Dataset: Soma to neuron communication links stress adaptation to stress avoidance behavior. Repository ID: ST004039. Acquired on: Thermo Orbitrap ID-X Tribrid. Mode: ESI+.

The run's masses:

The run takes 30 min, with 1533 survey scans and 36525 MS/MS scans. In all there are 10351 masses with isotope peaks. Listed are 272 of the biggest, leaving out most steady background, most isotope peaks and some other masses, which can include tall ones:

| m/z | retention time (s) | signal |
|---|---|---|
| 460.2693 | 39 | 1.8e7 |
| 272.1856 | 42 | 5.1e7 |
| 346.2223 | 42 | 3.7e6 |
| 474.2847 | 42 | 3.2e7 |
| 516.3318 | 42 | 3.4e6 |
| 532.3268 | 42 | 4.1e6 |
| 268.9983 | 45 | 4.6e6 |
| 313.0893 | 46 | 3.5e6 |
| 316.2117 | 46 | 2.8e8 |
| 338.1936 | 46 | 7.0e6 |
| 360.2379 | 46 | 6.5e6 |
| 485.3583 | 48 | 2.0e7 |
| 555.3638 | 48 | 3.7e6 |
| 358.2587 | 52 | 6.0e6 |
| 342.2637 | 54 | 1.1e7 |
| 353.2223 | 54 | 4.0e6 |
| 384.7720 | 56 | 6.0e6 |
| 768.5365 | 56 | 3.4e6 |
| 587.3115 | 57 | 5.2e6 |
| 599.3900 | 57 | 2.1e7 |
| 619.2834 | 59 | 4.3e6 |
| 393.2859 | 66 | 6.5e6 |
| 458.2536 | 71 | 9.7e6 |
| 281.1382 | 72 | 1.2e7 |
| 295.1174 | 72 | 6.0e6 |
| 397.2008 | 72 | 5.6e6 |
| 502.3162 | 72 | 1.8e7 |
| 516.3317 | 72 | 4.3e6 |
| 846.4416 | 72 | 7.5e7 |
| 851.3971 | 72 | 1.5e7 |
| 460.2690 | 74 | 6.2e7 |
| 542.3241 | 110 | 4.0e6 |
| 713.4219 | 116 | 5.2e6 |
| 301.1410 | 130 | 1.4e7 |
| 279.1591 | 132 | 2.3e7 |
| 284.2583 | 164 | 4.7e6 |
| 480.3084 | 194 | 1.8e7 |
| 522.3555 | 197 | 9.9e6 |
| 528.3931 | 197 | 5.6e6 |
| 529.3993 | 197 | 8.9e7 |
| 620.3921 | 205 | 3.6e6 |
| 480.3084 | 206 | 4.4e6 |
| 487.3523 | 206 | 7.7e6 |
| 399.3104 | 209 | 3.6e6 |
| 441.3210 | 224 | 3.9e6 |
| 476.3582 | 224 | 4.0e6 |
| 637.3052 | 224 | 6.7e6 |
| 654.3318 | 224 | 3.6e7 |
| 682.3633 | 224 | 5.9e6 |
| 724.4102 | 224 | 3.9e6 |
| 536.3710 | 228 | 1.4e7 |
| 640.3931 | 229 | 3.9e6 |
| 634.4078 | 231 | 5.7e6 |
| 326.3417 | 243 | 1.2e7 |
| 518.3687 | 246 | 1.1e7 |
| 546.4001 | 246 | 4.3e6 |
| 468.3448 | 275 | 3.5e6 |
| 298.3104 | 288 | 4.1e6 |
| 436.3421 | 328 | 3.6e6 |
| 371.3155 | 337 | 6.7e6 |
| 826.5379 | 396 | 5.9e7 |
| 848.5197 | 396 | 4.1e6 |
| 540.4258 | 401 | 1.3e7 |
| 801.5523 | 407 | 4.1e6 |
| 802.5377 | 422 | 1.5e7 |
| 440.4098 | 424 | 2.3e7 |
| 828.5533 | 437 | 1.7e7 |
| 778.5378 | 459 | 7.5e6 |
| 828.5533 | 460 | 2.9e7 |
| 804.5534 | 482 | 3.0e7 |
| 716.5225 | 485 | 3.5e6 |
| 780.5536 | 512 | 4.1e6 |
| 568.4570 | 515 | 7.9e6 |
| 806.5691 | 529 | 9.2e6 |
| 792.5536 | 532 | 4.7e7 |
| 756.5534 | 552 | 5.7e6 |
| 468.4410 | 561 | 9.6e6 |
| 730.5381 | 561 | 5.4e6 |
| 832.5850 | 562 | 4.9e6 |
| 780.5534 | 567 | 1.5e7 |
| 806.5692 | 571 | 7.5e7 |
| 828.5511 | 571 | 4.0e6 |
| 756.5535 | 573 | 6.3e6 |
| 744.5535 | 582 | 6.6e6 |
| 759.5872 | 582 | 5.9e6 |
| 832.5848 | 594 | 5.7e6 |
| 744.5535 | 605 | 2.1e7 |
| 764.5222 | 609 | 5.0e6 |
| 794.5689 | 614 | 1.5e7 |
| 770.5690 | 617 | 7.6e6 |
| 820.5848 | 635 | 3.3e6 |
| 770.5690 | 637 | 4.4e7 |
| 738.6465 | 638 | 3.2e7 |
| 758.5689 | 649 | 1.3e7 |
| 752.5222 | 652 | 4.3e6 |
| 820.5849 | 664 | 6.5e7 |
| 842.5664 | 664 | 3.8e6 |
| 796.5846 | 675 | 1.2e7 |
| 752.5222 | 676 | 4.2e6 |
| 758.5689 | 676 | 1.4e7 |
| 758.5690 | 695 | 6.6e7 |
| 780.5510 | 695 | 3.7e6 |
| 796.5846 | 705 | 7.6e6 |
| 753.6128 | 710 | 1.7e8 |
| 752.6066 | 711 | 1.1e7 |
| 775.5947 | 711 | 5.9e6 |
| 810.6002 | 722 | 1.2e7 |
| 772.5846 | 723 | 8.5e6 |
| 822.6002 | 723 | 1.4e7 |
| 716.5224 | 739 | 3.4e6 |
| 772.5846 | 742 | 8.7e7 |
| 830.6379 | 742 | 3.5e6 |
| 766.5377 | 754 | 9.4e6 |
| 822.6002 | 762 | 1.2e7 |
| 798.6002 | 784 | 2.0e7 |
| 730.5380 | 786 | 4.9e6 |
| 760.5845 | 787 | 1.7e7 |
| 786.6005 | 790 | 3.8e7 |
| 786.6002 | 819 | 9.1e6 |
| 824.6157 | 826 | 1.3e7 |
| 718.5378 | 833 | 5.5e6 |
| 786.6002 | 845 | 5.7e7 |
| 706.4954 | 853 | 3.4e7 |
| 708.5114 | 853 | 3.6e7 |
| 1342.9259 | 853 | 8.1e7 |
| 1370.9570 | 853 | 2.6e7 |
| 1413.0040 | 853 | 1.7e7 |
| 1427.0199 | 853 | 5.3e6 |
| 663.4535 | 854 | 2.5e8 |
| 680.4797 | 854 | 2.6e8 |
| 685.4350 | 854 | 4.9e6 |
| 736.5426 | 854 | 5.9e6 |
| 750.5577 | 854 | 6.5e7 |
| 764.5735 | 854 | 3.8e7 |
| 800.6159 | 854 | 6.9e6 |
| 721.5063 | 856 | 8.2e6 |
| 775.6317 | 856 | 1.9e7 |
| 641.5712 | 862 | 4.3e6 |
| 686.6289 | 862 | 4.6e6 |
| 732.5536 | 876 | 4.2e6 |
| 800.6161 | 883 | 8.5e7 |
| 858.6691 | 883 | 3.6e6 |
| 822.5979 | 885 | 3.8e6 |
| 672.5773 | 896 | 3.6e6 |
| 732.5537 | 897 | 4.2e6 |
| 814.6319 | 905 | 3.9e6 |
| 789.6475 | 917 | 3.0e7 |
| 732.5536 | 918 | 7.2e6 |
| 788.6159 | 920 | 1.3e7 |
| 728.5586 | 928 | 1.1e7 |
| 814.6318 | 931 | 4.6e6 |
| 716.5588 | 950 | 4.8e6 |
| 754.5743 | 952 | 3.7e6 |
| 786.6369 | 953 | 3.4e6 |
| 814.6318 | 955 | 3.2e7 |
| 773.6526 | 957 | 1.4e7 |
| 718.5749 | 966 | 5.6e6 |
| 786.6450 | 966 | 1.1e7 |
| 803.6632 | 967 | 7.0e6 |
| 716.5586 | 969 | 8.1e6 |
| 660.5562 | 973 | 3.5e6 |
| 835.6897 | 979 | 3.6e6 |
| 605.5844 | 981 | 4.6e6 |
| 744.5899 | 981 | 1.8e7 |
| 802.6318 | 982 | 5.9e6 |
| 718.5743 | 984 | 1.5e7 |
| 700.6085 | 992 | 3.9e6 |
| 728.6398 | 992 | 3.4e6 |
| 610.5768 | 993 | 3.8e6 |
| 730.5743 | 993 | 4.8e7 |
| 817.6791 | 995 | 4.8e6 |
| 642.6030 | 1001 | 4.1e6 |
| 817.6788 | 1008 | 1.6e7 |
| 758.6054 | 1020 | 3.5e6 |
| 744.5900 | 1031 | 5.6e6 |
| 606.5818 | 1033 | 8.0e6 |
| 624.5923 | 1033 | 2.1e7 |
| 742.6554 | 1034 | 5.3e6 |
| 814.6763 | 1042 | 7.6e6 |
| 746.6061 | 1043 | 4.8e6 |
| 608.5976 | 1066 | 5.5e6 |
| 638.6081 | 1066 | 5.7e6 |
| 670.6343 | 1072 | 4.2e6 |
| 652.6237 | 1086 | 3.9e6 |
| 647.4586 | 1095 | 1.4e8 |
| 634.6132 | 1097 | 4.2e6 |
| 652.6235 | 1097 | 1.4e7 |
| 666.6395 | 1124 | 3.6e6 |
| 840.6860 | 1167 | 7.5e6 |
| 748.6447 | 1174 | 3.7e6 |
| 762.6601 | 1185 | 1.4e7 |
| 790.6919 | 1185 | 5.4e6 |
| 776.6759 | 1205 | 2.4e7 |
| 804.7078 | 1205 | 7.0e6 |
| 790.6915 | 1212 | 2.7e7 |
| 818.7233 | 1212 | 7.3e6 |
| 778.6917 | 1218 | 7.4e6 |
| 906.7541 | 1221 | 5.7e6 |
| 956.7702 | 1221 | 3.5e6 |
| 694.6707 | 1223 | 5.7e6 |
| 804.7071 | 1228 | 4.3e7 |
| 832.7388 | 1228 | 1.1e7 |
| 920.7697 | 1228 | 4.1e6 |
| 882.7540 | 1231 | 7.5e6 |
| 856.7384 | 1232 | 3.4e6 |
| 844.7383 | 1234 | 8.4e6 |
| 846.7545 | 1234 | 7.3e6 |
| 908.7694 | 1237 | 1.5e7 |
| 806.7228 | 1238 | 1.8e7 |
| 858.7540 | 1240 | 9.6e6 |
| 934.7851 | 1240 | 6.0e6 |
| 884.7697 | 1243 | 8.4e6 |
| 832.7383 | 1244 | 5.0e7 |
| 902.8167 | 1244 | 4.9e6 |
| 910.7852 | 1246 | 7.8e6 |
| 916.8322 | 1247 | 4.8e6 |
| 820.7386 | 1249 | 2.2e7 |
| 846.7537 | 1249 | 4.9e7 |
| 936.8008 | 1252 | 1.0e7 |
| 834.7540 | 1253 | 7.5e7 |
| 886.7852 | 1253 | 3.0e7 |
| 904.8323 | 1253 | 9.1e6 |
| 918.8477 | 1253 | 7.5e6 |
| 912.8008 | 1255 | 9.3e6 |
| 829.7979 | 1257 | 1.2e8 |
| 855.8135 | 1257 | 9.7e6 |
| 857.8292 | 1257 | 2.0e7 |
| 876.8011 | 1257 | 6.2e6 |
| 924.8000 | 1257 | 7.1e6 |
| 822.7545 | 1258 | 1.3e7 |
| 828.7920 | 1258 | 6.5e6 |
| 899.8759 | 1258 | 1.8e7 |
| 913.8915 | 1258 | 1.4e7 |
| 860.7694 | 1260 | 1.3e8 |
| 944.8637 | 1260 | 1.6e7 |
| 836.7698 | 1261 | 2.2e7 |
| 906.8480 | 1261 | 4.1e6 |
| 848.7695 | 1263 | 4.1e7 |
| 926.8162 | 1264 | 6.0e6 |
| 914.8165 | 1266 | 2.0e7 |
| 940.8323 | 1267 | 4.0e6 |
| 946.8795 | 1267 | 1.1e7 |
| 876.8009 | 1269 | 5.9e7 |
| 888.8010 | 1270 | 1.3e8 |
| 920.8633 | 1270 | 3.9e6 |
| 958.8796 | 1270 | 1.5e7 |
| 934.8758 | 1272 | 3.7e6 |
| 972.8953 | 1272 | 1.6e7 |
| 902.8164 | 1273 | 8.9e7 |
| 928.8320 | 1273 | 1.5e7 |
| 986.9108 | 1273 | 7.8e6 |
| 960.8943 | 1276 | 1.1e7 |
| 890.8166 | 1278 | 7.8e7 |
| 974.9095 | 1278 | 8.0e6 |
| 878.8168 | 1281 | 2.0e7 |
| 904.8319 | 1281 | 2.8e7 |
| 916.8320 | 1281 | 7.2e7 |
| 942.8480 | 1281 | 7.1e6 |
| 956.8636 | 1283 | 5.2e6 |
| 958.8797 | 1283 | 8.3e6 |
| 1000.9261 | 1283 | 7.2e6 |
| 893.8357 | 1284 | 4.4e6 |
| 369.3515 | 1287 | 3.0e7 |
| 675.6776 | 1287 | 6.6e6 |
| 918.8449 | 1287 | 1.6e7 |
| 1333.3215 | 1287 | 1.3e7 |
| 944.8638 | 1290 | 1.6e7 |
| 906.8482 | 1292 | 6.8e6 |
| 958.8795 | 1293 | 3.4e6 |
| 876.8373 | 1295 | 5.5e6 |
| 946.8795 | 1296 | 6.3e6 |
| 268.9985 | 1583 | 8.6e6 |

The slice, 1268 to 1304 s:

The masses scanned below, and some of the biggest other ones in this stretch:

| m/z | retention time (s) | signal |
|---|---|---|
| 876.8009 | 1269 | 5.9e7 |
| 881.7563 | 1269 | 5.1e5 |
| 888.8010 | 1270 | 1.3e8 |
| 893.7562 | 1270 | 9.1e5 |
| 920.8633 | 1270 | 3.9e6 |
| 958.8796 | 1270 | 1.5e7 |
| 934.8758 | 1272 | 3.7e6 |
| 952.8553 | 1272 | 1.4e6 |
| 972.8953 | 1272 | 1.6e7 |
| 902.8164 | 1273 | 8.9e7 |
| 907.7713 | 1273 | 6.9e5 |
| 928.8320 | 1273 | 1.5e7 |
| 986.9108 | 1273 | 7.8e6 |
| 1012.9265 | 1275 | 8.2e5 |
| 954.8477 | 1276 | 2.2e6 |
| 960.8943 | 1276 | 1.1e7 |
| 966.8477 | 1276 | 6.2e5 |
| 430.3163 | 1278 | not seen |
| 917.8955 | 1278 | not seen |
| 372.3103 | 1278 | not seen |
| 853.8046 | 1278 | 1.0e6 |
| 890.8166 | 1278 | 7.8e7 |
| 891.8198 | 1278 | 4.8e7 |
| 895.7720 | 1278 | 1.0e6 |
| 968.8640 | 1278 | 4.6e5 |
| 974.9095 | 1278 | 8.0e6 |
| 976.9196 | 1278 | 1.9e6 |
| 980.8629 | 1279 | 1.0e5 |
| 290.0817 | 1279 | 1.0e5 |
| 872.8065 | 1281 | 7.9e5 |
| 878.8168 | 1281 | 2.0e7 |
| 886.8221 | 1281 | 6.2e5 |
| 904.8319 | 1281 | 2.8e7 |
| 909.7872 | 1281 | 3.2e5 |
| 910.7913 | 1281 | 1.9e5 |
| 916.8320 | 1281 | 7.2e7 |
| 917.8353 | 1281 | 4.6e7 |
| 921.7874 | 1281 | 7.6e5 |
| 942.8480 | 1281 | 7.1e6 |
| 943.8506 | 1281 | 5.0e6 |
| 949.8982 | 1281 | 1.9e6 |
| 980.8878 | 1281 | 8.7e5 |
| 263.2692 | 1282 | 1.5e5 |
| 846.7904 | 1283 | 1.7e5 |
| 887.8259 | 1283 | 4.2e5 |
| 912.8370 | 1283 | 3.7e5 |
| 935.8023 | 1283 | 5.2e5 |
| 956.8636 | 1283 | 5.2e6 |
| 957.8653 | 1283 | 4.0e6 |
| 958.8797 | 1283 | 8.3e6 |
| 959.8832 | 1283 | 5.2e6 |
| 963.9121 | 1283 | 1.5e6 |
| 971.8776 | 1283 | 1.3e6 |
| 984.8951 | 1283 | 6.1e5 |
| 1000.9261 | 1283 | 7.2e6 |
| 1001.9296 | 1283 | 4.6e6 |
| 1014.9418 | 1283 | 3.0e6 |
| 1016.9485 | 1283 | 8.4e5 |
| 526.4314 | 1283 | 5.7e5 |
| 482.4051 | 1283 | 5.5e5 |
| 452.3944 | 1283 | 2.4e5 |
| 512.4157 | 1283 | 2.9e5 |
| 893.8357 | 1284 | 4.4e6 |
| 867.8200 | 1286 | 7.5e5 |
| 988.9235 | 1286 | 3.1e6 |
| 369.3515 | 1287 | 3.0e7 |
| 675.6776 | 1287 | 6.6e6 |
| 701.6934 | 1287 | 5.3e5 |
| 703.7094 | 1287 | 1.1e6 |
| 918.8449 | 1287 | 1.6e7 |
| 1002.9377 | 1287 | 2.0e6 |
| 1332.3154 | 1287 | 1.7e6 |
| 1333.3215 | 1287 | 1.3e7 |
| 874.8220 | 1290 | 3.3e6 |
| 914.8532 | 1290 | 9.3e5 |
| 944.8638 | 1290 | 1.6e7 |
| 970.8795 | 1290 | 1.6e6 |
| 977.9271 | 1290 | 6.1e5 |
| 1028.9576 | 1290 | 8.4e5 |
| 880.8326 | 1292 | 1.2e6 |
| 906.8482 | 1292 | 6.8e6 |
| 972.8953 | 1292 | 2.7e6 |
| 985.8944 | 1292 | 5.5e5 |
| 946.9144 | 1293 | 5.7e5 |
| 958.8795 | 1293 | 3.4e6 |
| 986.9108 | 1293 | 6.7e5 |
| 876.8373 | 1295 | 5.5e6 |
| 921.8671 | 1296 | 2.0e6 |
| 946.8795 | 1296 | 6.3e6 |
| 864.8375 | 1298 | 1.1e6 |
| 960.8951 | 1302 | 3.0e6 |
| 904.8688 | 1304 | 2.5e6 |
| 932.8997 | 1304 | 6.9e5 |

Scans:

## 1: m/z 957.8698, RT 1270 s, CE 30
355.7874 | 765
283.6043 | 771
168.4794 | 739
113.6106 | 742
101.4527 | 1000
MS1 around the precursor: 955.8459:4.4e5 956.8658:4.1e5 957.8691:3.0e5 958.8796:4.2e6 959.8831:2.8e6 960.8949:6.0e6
Tentative composition C61H114NO6+. The selected precursor is its M+1 isotope peak.

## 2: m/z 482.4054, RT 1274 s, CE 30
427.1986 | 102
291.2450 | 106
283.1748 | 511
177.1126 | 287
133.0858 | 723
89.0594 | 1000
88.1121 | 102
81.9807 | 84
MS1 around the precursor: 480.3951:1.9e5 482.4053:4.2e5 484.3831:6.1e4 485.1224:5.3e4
Ion C25H56NO7+, likely [M+NH4]+ of C25H52O7; structure open. Class: Organooxygen compounds.
Peak assignments: 283.1748 = C12H27O7+
Structure candidates for C25H52O7 [M+NH4]+, most likely first: CCCCCCCCCCCCCOCCOCCOCCOCCOCCOCCO (0.28) | CCCCCCCCCCCC(C)OCCOCCOCCOCCOCCOCCO (in silico) (0.06) | not listed (0.66)

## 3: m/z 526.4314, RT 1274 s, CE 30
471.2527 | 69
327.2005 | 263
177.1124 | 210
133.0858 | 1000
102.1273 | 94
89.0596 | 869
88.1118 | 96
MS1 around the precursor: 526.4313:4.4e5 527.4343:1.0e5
Ion C27H60NO8+, likely [M+NH4]+ of C27H56O8; structure open. Class: Organooxygen compounds.
Peak assignments: 327.2005 = C14H31O8+
Structure candidates for C27H56O8 [M+NH4]+, most likely first: CCCCCCCCCCCCCOCCOCCOCCOCCOCCOCCOCCO (0.19) | CCCCCCCCCCCC(C)OCCOCCOCCOCCOCCOCCOCCO (in silico) (0.10) | not listed (0.71)

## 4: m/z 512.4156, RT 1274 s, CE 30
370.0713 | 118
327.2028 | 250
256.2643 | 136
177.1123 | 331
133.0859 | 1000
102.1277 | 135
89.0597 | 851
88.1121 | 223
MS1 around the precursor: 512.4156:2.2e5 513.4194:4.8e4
Composition C26H58NO8+; not identified further. Class: Organooxygen compounds.
Peak assignments: 89.0597 = C4H9O2+ | 133.0859 = C6H13O3+ | 177.1123 = C8H17O4+

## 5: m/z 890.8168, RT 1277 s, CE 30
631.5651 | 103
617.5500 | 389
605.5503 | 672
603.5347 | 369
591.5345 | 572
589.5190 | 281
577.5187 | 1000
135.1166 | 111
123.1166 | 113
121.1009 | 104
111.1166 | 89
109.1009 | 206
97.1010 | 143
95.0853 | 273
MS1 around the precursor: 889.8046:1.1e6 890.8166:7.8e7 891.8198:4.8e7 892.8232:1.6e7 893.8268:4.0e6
triacylglycerol; TG 53:2; C56H104O6; [M+NH4]+.
Peak assignments: 95.0853 = C7H11+ | 97.1010 = C7H13+ | 109.1009 = C8H13+ | 111.1166 = C8H15+ | 121.1009 = C9H13+ | 123.1166 = C9H15+ | 135.1166 = C10H15+ | 577.5187 = C37H69O4+ | 589.5190 = C38H69O4+ | 591.5345 = C38H71O4+ | 603.5347 = C39H71O4+ | 605.5503 = C39H73O4+ | 617.5500 = C40H73O4+ | 631.5651 = C41H75O4+

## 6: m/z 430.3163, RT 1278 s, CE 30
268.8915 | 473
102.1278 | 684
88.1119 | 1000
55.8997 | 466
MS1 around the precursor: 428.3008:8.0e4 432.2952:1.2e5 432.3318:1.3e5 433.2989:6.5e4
Tentative composition C23H44NO6+.
Peak assignments: 88.1119 = C5H14N+ | 102.1278 = C6H16N+

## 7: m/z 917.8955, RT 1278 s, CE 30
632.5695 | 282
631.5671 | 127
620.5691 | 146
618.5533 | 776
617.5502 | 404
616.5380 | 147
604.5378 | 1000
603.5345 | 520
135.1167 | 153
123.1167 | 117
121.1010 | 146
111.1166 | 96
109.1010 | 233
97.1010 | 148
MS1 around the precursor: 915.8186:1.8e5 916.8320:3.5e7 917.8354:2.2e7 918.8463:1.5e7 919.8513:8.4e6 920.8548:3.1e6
Fragments with one fitting formula: 135.1167 C10H15+, 123.1167 C9H15+, 121.1010 C9H13+, 111.1166 C8H15+, 109.1010 C8H13+, 97.1010 C7H13+. No confident formula. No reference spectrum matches.

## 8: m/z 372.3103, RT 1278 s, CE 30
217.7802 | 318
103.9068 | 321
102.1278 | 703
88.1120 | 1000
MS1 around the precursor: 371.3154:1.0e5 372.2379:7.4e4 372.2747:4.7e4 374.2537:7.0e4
Tentative composition C21H42NO4+.
Peak assignments: 88.1120 = C5H14N+ | 102.1278 = C6H16N+

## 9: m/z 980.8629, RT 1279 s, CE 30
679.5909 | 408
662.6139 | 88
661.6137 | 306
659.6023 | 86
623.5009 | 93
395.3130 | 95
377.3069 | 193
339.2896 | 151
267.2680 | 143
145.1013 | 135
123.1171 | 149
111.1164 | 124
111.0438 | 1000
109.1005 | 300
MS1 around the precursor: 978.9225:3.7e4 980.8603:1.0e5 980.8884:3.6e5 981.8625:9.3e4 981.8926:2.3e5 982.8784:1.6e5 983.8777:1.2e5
Tentative composition C63H114NO6+.
Peak assignments: 109.1005 = C8H13+ | 111.0438 = C6H7O2+ | 111.1164 = C8H15+ | 123.1171 = C9H15+ | 145.1013 = C11H13+ | 267.2680 = C18H35O+ | 339.2896 = C21H39O3+ | 377.3069 = C27H39N+• | 623.5009 = C41H67O4+ | 661.6137 = C43H81O4+

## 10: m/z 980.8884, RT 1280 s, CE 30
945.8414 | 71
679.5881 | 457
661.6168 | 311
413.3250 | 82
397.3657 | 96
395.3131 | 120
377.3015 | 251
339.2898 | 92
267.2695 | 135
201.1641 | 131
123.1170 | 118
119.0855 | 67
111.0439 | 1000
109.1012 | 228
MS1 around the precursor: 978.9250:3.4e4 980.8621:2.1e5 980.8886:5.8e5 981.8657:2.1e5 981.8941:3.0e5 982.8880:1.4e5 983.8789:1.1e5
[M+NH4]+ of C60H114O8; a weak lead is CCCCCCCCCCCCCCCCCC(=O)OCC(O)C1OCC(OC(=O)CCCCCCCCCCCCCCCCC)C1OC(=O)CCCCCCCCCCCCCCCCC or something close to it. Class: Carboxylic acids and derivatives. A better scan would help confirm this.
Peak assignments: 109.1012 = C8H13+ | 111.0439 = C6H7O2+ | 119.0855 = C9H11+ | 123.1170 = C9H15+ | 201.1641 = C15H21+ | 339.2898 = C21H39O3+ | 413.3250 = C24H45O5+ | 679.5881 = C42H79O6+

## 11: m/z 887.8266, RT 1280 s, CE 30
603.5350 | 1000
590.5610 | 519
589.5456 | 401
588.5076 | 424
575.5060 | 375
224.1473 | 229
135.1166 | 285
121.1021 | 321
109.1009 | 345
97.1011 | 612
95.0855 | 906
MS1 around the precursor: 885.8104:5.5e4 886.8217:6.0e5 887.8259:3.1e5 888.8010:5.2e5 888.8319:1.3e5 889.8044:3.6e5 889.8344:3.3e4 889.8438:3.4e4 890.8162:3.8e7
Tentative composition C57H108NO5+.

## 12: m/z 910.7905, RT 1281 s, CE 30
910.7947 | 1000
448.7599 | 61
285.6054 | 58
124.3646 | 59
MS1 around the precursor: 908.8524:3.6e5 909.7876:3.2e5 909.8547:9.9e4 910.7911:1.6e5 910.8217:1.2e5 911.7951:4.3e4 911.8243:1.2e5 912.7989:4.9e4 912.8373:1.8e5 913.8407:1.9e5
Tentative composition C57H106NaO6+. The selected precursor is its M+1 isotope peak.

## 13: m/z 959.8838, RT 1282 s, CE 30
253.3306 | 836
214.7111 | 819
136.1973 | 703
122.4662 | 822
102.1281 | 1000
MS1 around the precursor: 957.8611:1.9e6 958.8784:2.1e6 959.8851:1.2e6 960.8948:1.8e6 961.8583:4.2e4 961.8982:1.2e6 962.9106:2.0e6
Composition C61H116NO6+; not identified further. The selected precursor is its M+1 isotope peak.

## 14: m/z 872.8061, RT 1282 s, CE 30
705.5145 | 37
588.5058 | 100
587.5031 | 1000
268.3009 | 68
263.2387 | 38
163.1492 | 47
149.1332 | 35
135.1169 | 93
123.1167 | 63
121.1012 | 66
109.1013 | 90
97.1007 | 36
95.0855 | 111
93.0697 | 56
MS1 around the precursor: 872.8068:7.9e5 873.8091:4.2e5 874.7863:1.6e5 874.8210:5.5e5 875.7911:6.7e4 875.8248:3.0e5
Ion C56H106NO5+, likely [M+NH4]+ of C56H102O5; structure open. Class: Glycerolipids.
Peak assignments: 93.0697 = C7H9+ | 95.0855 = C7H11+ | 109.1013 = C8H13+ | 121.1012 = C9H13+ | 123.1167 = C9H15+ | 135.1169 = C10H15+ | 587.5031 = C38H67O4+

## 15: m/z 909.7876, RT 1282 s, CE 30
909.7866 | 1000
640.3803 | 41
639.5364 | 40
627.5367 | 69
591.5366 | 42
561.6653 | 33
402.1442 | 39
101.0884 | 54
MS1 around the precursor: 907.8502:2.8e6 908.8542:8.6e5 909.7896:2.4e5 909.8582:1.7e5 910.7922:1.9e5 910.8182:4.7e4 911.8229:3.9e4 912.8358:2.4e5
Tentative composition C57H106NaO6+. A better scan would help confirm this.

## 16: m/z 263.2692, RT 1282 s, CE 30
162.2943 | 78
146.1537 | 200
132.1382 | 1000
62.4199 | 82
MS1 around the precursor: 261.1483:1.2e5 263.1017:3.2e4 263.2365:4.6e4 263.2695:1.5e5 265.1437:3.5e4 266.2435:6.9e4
Tentative composition C14H35N2O2+. A better scan would help confirm this.
Peak assignments: 132.1382 = C7H18NO+ | 146.1537 = C8H20NO+

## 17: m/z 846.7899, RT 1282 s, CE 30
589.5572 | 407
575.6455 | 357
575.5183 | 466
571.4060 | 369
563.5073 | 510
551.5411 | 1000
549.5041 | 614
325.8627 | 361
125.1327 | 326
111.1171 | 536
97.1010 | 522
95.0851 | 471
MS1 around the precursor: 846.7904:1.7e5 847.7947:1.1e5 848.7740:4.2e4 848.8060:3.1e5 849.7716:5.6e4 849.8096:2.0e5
Tentative composition C54H104NO5+. A better scan would help confirm this.

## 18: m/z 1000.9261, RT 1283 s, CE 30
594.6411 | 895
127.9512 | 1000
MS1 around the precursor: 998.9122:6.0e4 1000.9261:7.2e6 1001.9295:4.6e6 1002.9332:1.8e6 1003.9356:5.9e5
Tentative composition C64H122NO6+. A better scan would help confirm this. Some main peaks are unassigned, so the spectrum may be mixed.

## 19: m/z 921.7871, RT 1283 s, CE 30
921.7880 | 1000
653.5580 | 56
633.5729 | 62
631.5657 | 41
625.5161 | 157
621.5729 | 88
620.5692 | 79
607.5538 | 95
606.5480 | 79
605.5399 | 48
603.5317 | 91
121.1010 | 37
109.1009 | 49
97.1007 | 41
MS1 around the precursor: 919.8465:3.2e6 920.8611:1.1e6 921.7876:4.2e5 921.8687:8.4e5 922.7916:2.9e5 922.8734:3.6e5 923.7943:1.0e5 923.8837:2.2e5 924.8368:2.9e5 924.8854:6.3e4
Tentative composition C58H106NaO6+. This ion alone may not settle the call. The spectrum may be mixed.

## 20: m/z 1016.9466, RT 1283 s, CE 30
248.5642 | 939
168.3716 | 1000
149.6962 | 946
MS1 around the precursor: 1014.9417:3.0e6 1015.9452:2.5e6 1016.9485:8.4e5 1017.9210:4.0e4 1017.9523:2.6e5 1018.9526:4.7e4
Tentative composition C65H124NO6+. The selected precursor is its M+2 isotope peak.

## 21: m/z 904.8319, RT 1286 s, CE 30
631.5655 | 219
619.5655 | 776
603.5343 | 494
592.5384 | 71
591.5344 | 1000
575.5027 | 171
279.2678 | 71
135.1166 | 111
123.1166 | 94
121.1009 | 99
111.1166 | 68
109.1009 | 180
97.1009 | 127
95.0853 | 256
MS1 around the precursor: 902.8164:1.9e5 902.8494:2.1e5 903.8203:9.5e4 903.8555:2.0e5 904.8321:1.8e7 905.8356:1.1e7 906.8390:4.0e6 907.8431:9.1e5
[M+NH4]+ of TG 54:2, C57H106O6 (rule-based lipid annotation).
Peak assignments: 95.0853 = C7H11+ | 97.1009 = C7H13+ | 109.1009 = C8H13+ | 111.1166 = C8H15+ | 121.1009 = C9H13+ | 123.1166 = C9H15+ | 135.1166 = C10H15+ | 279.2678 = C19H35O+ | 575.5027 = C37H67O4+ | 591.5344 = C38H71O4+ | 603.5343 = C39H71O4+ | 619.5655 = C40H75O4+ | 631.5655 = C41H75O4+

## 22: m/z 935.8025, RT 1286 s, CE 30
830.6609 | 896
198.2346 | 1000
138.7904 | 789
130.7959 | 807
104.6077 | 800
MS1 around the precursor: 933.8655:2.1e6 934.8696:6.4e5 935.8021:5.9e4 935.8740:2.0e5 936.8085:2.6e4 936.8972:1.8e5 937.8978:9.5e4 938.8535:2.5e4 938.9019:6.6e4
Tentative composition C59H108NaO6+. A better scan would help confirm this. Some main peaks are unassigned, so the spectrum may be mixed. The spectrum may be mixed.

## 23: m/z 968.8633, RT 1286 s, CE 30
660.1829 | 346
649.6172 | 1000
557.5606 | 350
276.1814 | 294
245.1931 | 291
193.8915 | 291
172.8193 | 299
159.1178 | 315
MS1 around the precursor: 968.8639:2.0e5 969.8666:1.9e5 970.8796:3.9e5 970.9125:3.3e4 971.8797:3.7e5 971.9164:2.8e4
Tentative composition C62H114NO6+.

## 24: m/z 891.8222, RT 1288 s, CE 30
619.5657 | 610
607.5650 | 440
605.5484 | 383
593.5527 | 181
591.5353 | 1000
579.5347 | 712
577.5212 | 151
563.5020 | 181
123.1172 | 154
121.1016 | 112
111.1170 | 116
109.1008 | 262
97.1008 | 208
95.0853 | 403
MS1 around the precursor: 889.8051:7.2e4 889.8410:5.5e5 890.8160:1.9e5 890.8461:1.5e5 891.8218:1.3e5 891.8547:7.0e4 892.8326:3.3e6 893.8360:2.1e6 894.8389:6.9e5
Tentative composition C56H108NO6+.

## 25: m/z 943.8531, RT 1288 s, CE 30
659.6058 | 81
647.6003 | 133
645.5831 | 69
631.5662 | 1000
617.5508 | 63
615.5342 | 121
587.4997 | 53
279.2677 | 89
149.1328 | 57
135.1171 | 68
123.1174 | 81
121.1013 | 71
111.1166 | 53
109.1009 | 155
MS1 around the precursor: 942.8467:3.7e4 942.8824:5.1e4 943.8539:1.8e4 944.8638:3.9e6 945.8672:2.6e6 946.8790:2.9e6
Tentative composition C60H112NO6+.

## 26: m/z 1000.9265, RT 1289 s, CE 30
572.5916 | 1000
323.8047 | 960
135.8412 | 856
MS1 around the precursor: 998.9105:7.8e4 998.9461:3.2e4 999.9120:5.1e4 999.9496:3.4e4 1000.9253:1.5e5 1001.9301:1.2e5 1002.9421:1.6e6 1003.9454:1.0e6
Tentative composition C64H122NO6+. A better scan would help confirm this. Some main peaks are unassigned, so the spectrum may be mixed.

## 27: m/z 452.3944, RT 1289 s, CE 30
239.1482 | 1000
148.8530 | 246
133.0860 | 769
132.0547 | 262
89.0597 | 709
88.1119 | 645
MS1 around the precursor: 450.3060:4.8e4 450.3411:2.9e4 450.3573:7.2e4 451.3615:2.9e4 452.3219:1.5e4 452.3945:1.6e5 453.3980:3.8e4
Tentative composition C24H54NO6+. Class: Organooxygen compounds.
Peak assignments: 239.1482 = C10H23O6+

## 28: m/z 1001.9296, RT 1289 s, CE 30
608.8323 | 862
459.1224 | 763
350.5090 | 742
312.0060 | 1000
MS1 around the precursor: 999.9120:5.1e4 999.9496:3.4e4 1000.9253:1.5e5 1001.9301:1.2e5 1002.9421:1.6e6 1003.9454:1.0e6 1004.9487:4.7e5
Tentative composition C64H122NO6+. The selected precursor is its M+1 isotope peak.

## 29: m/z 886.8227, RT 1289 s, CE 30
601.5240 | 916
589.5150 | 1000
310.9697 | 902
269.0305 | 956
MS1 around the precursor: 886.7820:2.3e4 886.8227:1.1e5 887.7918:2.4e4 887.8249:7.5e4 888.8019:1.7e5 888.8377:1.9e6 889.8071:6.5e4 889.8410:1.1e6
Composition C57H108NO5+; not identified further. A better scan would help confirm this.

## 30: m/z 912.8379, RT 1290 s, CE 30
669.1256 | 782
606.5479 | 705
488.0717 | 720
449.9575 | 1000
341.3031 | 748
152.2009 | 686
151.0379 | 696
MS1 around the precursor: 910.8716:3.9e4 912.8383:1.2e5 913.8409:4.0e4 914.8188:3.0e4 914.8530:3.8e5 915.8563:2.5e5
Tentative composition C59H110NO5+. A better scan would help confirm this.

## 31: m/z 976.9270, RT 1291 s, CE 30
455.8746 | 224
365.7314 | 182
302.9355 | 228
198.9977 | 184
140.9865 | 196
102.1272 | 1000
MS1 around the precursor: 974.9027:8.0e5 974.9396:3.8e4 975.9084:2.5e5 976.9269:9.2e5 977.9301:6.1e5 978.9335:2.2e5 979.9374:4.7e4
Tentative composition C62H122NO6+. Some main peaks are unassigned, so the spectrum may be mixed.

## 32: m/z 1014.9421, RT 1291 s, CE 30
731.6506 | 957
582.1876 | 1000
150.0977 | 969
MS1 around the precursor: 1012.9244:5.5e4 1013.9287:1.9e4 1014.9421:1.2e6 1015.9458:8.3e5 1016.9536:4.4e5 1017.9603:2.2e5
Tentative composition C65H124NO6+.

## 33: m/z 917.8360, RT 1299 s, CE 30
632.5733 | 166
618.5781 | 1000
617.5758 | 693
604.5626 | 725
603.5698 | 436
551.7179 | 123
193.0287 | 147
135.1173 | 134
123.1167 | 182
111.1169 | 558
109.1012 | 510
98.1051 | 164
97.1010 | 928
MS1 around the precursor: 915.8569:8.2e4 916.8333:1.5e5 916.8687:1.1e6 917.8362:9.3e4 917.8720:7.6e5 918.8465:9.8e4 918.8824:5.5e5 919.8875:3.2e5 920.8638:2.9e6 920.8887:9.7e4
Composition C58H110NO6+; not identified further. The selected precursor is its M+1 isotope peak. The spectrum may be mixed.

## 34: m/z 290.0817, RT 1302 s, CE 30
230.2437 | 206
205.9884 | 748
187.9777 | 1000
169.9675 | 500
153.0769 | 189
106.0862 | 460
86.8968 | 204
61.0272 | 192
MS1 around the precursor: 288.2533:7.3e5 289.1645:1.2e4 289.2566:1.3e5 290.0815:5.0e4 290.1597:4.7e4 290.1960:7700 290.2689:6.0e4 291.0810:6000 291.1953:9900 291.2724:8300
Fragments with one fitting formula: 106.0862 C4H12NO2+. No confident formula. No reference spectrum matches. The spectrum may be mixed.

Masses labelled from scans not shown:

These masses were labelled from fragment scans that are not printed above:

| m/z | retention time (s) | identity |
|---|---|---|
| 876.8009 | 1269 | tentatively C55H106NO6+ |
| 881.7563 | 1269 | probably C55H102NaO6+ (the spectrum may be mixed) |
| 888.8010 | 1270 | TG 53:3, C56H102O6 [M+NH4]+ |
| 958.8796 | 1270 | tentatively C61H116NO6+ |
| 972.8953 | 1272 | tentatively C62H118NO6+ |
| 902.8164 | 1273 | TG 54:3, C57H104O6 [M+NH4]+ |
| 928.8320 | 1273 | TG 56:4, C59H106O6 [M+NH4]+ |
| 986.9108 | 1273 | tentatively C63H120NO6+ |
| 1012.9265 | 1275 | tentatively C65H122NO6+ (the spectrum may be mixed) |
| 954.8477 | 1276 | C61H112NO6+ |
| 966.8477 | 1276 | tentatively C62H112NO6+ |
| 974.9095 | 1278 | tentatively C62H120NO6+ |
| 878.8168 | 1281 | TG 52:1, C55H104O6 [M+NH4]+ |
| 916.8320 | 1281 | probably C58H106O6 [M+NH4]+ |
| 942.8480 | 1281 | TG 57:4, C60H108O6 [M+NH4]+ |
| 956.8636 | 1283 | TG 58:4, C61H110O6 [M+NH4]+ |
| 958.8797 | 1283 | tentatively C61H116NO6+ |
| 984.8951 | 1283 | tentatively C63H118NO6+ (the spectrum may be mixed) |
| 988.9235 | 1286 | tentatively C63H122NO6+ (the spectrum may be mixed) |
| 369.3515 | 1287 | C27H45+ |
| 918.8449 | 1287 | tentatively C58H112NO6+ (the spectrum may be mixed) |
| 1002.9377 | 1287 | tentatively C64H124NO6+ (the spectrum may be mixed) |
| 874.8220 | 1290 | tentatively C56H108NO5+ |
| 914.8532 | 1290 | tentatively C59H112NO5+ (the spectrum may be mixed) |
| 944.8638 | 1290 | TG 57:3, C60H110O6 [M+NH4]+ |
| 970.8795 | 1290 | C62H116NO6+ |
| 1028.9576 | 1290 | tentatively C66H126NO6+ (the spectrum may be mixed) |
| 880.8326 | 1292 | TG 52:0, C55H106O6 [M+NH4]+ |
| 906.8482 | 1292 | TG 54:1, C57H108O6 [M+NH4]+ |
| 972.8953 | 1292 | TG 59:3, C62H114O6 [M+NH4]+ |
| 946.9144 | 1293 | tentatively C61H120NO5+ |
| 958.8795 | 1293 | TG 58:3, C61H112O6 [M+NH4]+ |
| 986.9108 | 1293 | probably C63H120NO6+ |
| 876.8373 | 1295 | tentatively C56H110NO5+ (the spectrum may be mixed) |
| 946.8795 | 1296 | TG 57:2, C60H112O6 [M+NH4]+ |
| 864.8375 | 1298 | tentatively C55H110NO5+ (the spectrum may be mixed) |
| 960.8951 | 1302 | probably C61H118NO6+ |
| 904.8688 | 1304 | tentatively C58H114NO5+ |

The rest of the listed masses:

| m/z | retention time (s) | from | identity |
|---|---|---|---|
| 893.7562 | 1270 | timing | probably [M+Na]+ of the molecule that gives 888.8010 (TG 53:3) |
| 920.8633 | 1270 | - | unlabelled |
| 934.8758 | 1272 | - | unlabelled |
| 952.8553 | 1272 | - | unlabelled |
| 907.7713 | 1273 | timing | probably [M+Na]+ of the molecule that gives 902.8164 (TG 54:3) |
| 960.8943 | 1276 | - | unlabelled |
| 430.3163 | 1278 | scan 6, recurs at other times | tentatively C23H44NO6+ (not in the survey scan, so doubtful) (perhaps background, or a peak's tail) |
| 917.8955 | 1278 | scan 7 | unlabelled |
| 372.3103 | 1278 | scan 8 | tentatively C21H42NO4+ (not in the survey scan, so doubtful) |
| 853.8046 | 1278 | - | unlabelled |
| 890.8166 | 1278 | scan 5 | TG 53:2, C56H104O6 [M+NH4]+ |
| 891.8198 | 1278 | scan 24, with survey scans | probably an isotope peak of 890.8166 |
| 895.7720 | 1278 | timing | probably [M+Na]+ of the molecule that gives 890.8166 (TG 53:2) |
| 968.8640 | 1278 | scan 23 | tentatively C62H114NO6+ |
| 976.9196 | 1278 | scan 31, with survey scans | probably an isotope peak of 974.9095, and not the ion that its scan alone suggests |
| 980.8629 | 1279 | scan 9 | tentatively C63H114NO6+ |
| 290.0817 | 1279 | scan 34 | unlabelled |
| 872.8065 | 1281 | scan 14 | probably C56H102O5 [M+NH4]+ |
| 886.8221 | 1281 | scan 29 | probably C57H108NO5+ |
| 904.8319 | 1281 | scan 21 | TG 54:2, C57H106O6 [M+NH4]+ |
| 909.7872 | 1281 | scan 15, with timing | probably [M+Na]+ of the molecule that gives 904.8319 (TG 54:2) |
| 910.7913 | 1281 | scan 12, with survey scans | probably an isotope peak of 909.7872 |
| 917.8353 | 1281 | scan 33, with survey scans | probably an isotope peak of 916.8320 |
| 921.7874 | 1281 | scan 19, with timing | probably [M+Na]+ of the molecule that gives 916.8320 (C58H106O6) |
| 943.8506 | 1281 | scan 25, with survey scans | probably an isotope peak of 942.8480 |
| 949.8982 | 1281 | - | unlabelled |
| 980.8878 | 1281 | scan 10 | tentatively CCCCCCCCCCCCCCCCCC(=O)OCC(O)C1OCC(OC(=O)CCCCCCCCCCCCCCCCC)C1OC(=O)CCCCCCCCCCCCCCCCC or an isomer, C60H114O8 [M+NH4]+ |
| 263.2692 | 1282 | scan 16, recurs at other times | tentatively C14H35N2O2+ (perhaps background, or a peak's tail) |
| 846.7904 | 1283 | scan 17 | tentatively C54H104NO5+ |
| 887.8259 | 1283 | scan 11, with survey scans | probably an isotope peak of 886.8221 |
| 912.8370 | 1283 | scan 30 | tentatively C59H110NO5+ |
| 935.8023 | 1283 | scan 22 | tentatively C59H108NaO6+ (the spectrum may be mixed) |
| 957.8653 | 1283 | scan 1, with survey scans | probably an isotope peak of 956.8636 |
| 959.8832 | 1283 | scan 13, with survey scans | probably an isotope peak of 958.8797 |
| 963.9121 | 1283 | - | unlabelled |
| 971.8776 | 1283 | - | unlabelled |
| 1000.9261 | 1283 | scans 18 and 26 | tentatively C64H122NO6+ (the spectrum may be mixed) |
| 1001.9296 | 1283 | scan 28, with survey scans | probably an isotope peak of 1000.9261 |
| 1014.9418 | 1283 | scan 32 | tentatively C65H124NO6+ |
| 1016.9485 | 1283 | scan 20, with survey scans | probably an isotope peak of 1014.9418 |
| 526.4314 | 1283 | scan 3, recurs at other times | probably C27H56O8 [M+NH4]+ (perhaps background, or a peak's tail) |
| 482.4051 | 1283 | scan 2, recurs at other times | probably C25H52O7 [M+NH4]+ (perhaps background, or a peak's tail) |
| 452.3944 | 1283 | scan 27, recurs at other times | tentatively C24H54NO6+ (perhaps background, or a peak's tail) |
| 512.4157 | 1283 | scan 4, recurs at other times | C26H58NO8+ (perhaps background, or a peak's tail) |
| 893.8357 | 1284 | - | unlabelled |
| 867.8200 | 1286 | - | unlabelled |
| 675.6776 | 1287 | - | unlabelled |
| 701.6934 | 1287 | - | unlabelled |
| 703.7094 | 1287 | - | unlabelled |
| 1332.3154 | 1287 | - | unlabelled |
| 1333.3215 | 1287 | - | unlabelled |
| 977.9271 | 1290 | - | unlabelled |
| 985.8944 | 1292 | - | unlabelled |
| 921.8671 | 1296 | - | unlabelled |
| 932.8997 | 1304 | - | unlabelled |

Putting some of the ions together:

- At 1270 s, 2 masses probably come from one molecule, TG 53:3 (C56H102O6): 888.8010 [M+NH4]+ and 893.7562 [M+Na]+.
- At 1273 s, 2 masses probably come from one molecule, TG 54:3 (C57H104O6): 902.8164 [M+NH4]+ and 907.7713 [M+Na]+.
- At 1278 s, 2 masses probably come from one molecule, TG 53:2 (C56H104O6): 890.8166 [M+NH4]+ and 895.7720 [M+Na]+.
- At 1281 s, 2 masses probably come from one molecule, TG 54:2 (C57H106O6): 904.8319 [M+NH4]+ and 909.7872 [M+Na]+.
- At 1281 s, 2 masses probably come from one molecule, C58H106O6: 916.8320 [M+NH4]+ and 921.7874 [M+Na]+.